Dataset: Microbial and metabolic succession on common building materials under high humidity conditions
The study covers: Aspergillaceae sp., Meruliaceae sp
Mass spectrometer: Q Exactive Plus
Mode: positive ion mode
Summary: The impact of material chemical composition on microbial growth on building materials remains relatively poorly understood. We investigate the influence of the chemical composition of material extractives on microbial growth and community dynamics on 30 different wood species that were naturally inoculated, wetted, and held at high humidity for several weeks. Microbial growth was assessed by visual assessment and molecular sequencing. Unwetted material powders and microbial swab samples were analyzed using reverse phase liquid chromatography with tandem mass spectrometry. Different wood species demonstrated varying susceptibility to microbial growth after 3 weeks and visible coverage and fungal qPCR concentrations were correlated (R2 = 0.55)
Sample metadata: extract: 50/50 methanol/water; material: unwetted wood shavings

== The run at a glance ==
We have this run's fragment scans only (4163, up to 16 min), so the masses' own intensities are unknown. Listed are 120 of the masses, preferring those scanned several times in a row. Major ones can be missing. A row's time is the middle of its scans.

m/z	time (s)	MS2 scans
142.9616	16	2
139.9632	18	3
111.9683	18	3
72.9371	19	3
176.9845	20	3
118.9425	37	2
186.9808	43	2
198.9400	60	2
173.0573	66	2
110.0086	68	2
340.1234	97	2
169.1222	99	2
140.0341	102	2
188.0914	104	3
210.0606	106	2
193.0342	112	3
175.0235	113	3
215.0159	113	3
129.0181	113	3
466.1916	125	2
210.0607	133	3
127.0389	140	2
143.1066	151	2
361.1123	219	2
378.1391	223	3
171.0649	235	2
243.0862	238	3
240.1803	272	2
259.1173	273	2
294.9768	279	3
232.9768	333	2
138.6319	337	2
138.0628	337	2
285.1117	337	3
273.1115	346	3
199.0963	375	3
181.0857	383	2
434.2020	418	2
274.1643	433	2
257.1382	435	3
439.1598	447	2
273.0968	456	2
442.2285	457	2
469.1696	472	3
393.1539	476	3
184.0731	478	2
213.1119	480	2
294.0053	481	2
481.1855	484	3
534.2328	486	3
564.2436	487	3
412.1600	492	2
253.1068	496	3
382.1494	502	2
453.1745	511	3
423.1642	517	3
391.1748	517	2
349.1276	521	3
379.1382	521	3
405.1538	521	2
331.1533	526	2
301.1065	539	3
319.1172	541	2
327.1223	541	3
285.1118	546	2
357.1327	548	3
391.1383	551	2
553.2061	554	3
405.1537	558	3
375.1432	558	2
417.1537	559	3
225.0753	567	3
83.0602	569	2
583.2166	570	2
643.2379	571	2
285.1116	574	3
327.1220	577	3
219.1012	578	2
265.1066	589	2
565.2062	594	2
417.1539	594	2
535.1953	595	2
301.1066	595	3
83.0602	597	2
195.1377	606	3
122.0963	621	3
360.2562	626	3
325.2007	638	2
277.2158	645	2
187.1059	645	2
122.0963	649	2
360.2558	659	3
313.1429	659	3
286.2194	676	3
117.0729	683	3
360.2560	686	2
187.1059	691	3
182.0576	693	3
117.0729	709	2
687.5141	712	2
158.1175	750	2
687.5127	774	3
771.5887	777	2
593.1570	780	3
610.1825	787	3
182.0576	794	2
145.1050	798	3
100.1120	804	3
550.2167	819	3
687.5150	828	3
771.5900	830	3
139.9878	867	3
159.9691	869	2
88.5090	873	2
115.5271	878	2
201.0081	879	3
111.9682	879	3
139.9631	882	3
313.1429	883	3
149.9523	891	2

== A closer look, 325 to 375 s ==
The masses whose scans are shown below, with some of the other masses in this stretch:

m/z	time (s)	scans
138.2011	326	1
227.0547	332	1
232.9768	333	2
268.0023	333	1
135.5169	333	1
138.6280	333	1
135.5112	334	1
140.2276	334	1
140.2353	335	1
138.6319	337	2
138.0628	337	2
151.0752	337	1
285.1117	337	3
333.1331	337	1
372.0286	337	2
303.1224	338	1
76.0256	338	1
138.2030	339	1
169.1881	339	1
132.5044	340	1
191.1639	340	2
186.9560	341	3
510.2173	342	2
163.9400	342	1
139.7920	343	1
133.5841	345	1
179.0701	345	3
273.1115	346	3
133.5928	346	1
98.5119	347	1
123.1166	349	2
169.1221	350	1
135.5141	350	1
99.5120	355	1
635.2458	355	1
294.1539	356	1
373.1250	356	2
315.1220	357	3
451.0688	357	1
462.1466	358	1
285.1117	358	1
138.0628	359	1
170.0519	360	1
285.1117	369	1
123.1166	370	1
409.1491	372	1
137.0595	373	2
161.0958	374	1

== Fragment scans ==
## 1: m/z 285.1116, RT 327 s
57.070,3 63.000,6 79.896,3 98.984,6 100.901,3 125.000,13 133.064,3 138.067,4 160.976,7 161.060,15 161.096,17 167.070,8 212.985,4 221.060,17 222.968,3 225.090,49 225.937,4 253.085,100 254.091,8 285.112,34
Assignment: Composition C17H17O4+; not identified further. (p = 1.00).
Peaks: 161.060 C10H9O2+; 161.096 C11H13O+; 167.070 C9H11O3+; 221.060 C15H9O2+; 225.090 C15H13O2+; 253.085 C16H13O3+; 285.112 C17H17O4+ precursor

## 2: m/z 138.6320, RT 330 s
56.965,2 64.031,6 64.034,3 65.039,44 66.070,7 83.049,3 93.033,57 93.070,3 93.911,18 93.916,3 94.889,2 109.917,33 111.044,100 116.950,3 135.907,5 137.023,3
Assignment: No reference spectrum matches. Formula: undetermined.

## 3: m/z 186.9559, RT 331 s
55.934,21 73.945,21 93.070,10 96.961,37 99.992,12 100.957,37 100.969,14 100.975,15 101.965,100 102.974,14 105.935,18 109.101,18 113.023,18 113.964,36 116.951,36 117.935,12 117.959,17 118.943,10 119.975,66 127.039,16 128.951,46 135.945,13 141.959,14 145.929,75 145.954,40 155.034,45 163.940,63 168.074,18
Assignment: Reads as inorganic or metal-containing ion. (p = 0.80)

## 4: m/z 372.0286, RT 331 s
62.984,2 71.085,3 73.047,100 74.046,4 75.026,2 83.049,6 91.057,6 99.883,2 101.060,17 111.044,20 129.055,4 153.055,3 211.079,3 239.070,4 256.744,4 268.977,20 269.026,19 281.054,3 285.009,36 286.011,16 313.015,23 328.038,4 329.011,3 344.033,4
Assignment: Reads as siloxane background ion. (p = 0.95)

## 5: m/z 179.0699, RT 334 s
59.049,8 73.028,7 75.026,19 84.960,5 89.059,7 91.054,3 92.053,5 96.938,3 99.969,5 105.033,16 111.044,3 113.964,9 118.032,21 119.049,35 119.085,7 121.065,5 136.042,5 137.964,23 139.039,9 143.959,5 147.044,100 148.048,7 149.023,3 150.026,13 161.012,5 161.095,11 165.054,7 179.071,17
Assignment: Ion C10H11O3+, likely [M+H]+ of C10H10O3; structure open. (p = 0.84).
Peaks: 59.049 C3H7O+; 73.028 C3H5O2+; 105.033 C7H5O+; 119.049 C8H7O+; 121.065 C8H9O+; 139.039 C7H7O3+; 147.044 C9H7O2+; 165.054 C9H9O3+; 179.071 C10H11O3+ precursor

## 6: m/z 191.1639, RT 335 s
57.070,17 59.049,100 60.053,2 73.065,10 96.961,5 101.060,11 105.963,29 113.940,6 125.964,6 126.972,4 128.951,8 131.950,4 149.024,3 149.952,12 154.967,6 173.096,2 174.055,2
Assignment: Ion C10H23O3+, likely [M+H]+ of C10H22O3; structure open. (p = 0.81). Likely class: Organooxygen compounds.
Peaks: 57.070 C4H9+; 59.049 C3H7O+; 73.065 C4H9O+; 101.060 C5H9O2+
Chance of each structure for C10H22O3 [M+H]+: 1-(1-butoxypropan-2-yloxy)propan-2-ol, CCCCOCC(C)OCC(C)O, p=18%; 2-(2-butoxypropoxy)propan-1-ol, CCCCOC(C)COC(C)CO, p=5%; not listed, p=77%

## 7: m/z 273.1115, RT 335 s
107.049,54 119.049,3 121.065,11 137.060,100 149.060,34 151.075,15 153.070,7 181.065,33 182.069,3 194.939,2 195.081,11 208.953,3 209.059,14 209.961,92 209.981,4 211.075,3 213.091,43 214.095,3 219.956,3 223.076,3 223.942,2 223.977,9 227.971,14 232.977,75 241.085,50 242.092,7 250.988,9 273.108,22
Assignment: Composition C16H17O4+; not identified further. (p = 1.00).
Peaks: 107.049 C7H7O+; 121.065 C8H9O+; 137.060 C8H9O2+; 149.060 C9H9O2+; 151.075 C9H11O2+; 153.070 C12H9+; 181.065 C13H9O+; 195.081 C14H11O+; 209.059 C14H9O2+; 213.091 C14H13O2+; 241.085 C15H13O3+

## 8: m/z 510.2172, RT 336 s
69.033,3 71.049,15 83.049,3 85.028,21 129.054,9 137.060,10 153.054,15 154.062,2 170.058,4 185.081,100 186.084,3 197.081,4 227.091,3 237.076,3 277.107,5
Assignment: [M+NH4]+ of C21H32O13; a weak lead is COc1cc(OC2OC(CO)C(O)C(O)C2OC2OC(C)C(O)C(O)C2O)cc(OC)c1OC or something close to it. (p = 0.52).
Peaks: 71.049 C4H7O+; 85.028 C4H5O2+; 129.054 C6H9O3+; 137.060 C8H9O2+; 153.054 C8H9O3+; 185.081 C9H13O4+; 277.107 C15H17O5+

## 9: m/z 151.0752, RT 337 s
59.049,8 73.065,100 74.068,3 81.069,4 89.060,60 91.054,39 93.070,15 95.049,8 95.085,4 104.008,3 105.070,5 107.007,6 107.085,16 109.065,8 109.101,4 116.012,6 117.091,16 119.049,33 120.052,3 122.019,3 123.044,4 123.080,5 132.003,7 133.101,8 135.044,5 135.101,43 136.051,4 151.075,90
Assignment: Composition C9H11O2+; not identified further.

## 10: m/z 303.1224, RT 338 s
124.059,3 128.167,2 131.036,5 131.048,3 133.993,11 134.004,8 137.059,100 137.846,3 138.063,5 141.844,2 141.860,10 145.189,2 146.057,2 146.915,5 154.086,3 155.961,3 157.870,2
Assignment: Ion C17H19O5+, likely [M+H]+ of C17H18O5; structure open. (p = 0.76).
Peaks: 137.059 C8H9O2+

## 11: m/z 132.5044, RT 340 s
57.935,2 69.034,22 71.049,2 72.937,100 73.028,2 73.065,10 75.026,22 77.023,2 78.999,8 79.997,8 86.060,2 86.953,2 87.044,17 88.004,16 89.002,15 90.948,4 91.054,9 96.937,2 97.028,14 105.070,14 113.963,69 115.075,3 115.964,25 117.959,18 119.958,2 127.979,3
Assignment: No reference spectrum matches. Formula: undetermined.

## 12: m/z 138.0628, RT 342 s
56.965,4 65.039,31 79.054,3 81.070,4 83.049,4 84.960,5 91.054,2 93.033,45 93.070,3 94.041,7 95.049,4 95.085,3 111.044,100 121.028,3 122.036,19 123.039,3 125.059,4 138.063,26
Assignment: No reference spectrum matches. Formula: undetermined.

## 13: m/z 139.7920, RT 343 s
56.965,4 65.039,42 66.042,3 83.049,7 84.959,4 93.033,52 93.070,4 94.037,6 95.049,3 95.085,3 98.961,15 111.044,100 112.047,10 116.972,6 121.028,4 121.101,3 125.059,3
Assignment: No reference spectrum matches. Formula: undetermined.

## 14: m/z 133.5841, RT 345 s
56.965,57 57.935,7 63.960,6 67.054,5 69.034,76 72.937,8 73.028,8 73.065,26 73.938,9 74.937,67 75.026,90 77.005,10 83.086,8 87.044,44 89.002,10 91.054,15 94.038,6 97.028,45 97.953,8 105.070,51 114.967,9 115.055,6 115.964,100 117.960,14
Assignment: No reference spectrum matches. Formula: undetermined.

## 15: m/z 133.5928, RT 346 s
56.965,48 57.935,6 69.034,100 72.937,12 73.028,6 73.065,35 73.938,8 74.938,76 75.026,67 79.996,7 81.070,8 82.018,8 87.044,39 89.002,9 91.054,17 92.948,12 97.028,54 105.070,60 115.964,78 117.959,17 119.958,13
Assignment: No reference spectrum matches. Formula: undetermined.

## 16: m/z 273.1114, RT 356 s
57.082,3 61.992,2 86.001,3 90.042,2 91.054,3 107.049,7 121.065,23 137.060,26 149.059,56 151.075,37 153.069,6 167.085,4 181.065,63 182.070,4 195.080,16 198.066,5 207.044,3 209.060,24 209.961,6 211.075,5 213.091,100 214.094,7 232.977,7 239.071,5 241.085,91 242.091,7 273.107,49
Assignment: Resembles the [M+H]+ spectrum of Rhapontigenin (COc1ccc(C=Cc2cc(O)cc(O)c2)cc1O, m/z 259.0965); the precursor differs by +CH2. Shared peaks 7, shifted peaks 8. That gives C16H16O4 ([M+H]+). Treat the relationship as a lead only.
Peaks: 91.054 C7H7+; 107.049 C7H7O+; 121.065 C8H9O+; 137.060 C8H9O2+; 149.059 C9H9O2+; 151.075 C9H11O2+; 153.069 C12H9+; 167.085 C13H11+; 181.065 C13H9O+; 195.080 C14H11O+; 209.060 C14H9O2+; 211.075 C14H11O2+; 213.091 C14H13O2+; 241.085 C15H13O3+

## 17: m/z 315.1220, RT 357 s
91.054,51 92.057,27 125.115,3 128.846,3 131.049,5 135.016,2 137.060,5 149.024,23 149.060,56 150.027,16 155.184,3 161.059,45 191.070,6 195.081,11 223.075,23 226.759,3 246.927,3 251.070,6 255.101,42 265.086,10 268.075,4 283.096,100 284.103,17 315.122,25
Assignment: Ion C18H19O5+, likely [M+H]+ of C18H18O5; structure open. (p = 0.74).
Peaks: 91.054 C7H7+; 131.049 C9H7O+; 137.060 C8H9O2+; 149.024 C8H5O3+; 149.060 C9H9O2+; 161.059 C10H9O2+; 191.070 C11H11O3+; 195.081 C14H11O+; 223.075 C15H11O2+; 251.070 C16H11O3+; 255.101 C16H15O3+; 265.086 C17H13O3+; 283.096 C17H15O4+; 284.103 C17H16O4+•; 315.122 C18H19O5+ precursor

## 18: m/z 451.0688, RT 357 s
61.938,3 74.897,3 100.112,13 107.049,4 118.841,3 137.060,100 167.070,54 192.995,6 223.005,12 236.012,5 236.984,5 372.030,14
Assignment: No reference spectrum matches. Formula: undetermined. Small ions: 100.112 C6H14N+.

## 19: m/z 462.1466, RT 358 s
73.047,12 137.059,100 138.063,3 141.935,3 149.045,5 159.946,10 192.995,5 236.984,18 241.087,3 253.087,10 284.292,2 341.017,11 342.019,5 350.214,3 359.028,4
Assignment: Reads as siloxane background ion. (p = 0.95)

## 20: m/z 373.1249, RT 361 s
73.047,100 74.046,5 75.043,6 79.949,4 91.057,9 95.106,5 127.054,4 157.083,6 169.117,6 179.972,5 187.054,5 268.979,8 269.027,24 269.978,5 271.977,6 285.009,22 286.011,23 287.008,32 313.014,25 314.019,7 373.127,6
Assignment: Reads as siloxane background ion. (p = 0.95)

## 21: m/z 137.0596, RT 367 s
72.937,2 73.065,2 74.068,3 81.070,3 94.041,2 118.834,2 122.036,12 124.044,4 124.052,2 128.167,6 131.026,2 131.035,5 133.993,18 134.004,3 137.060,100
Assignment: Composition C8H9O2+; not identified further. A better scan would help confirm this.

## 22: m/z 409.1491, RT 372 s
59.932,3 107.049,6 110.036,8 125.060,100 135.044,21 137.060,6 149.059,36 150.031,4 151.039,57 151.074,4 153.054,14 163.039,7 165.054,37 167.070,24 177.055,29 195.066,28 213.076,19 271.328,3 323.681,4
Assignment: Ion C20H25O9+, likely [M+H]+ of C20H24O9; structure open. (p = 0.87).
Peaks: 107.049 C7H7O+; 125.060 C7H9O2+; 135.044 C8H7O2+; 137.060 C8H9O2+; 149.059 C9H9O2+; 151.039 C8H7O3+; 153.054 C8H9O3+; 163.039 C9H7O3+; 165.054 C9H9O3+; 167.070 C9H11O3+; 177.055 C10H9O3+; 195.066 C10H11O4+; 213.076 C10H13O5+
Chance of each structure for C20H24O9 [M+H]+: COc1cc(C(=O)C(CO)Oc2ccc(C(O)C(O)CO)cc2OC)ccc1O (in silico), p=8%; COc1cc(C(O)C(CO)Oc2c(OC)cc(C(=O)CO)cc2OC)ccc1O, p=3%; not listed, p=89%

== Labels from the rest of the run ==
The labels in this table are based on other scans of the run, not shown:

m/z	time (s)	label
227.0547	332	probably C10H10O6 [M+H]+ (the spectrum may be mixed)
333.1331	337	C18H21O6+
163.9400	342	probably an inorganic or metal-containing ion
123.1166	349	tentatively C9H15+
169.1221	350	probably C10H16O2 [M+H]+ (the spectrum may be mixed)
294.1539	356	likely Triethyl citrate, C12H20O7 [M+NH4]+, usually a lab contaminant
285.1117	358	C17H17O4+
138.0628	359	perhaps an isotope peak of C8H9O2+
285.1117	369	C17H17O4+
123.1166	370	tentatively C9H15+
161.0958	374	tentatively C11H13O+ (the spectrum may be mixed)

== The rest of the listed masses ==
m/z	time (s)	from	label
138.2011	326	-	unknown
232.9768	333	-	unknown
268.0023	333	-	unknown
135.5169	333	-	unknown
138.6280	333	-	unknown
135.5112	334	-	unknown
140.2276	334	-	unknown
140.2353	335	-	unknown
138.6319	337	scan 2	unknown
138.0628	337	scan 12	unknown
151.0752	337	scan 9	probably C9H11O2+
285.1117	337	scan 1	C17H17O4+
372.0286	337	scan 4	probably a siloxane background ion
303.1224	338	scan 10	probably C17H18O5 [M+H]+
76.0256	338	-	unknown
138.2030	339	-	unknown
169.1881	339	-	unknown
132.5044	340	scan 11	unknown
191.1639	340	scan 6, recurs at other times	probably C10H22O3 [M+H]+ (perhaps background, or a peak's tail)
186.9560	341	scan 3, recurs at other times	probably an inorganic or metal-containing ion (perhaps background, or a peak's tail)
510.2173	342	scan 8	tentatively COc1cc(OC2OC(CO)C(O)C(O)C2OC2OC(C)C(O)C(O)C2O)cc(OC)c1OC or an isomer, C21H32O13 [M+NH4]+
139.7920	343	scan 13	unknown
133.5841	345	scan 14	unknown
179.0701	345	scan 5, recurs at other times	probably C10H10O3 [M+H]+ (perhaps background, or a peak's tail)
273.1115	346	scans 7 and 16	probably C16H16O4 [M+H]+
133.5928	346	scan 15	unknown
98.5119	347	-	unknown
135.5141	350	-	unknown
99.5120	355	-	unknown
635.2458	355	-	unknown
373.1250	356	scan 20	probably a siloxane background ion
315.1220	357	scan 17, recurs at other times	probably C18H18O5 [M+H]+ (perhaps background, or a peak's tail)
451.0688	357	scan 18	unknown
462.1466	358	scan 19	probably a siloxane background ion
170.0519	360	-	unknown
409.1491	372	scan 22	probably C20H24O9 [M+H]+
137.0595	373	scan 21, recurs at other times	probably C8H9O2+ (perhaps background, or a peak's tail)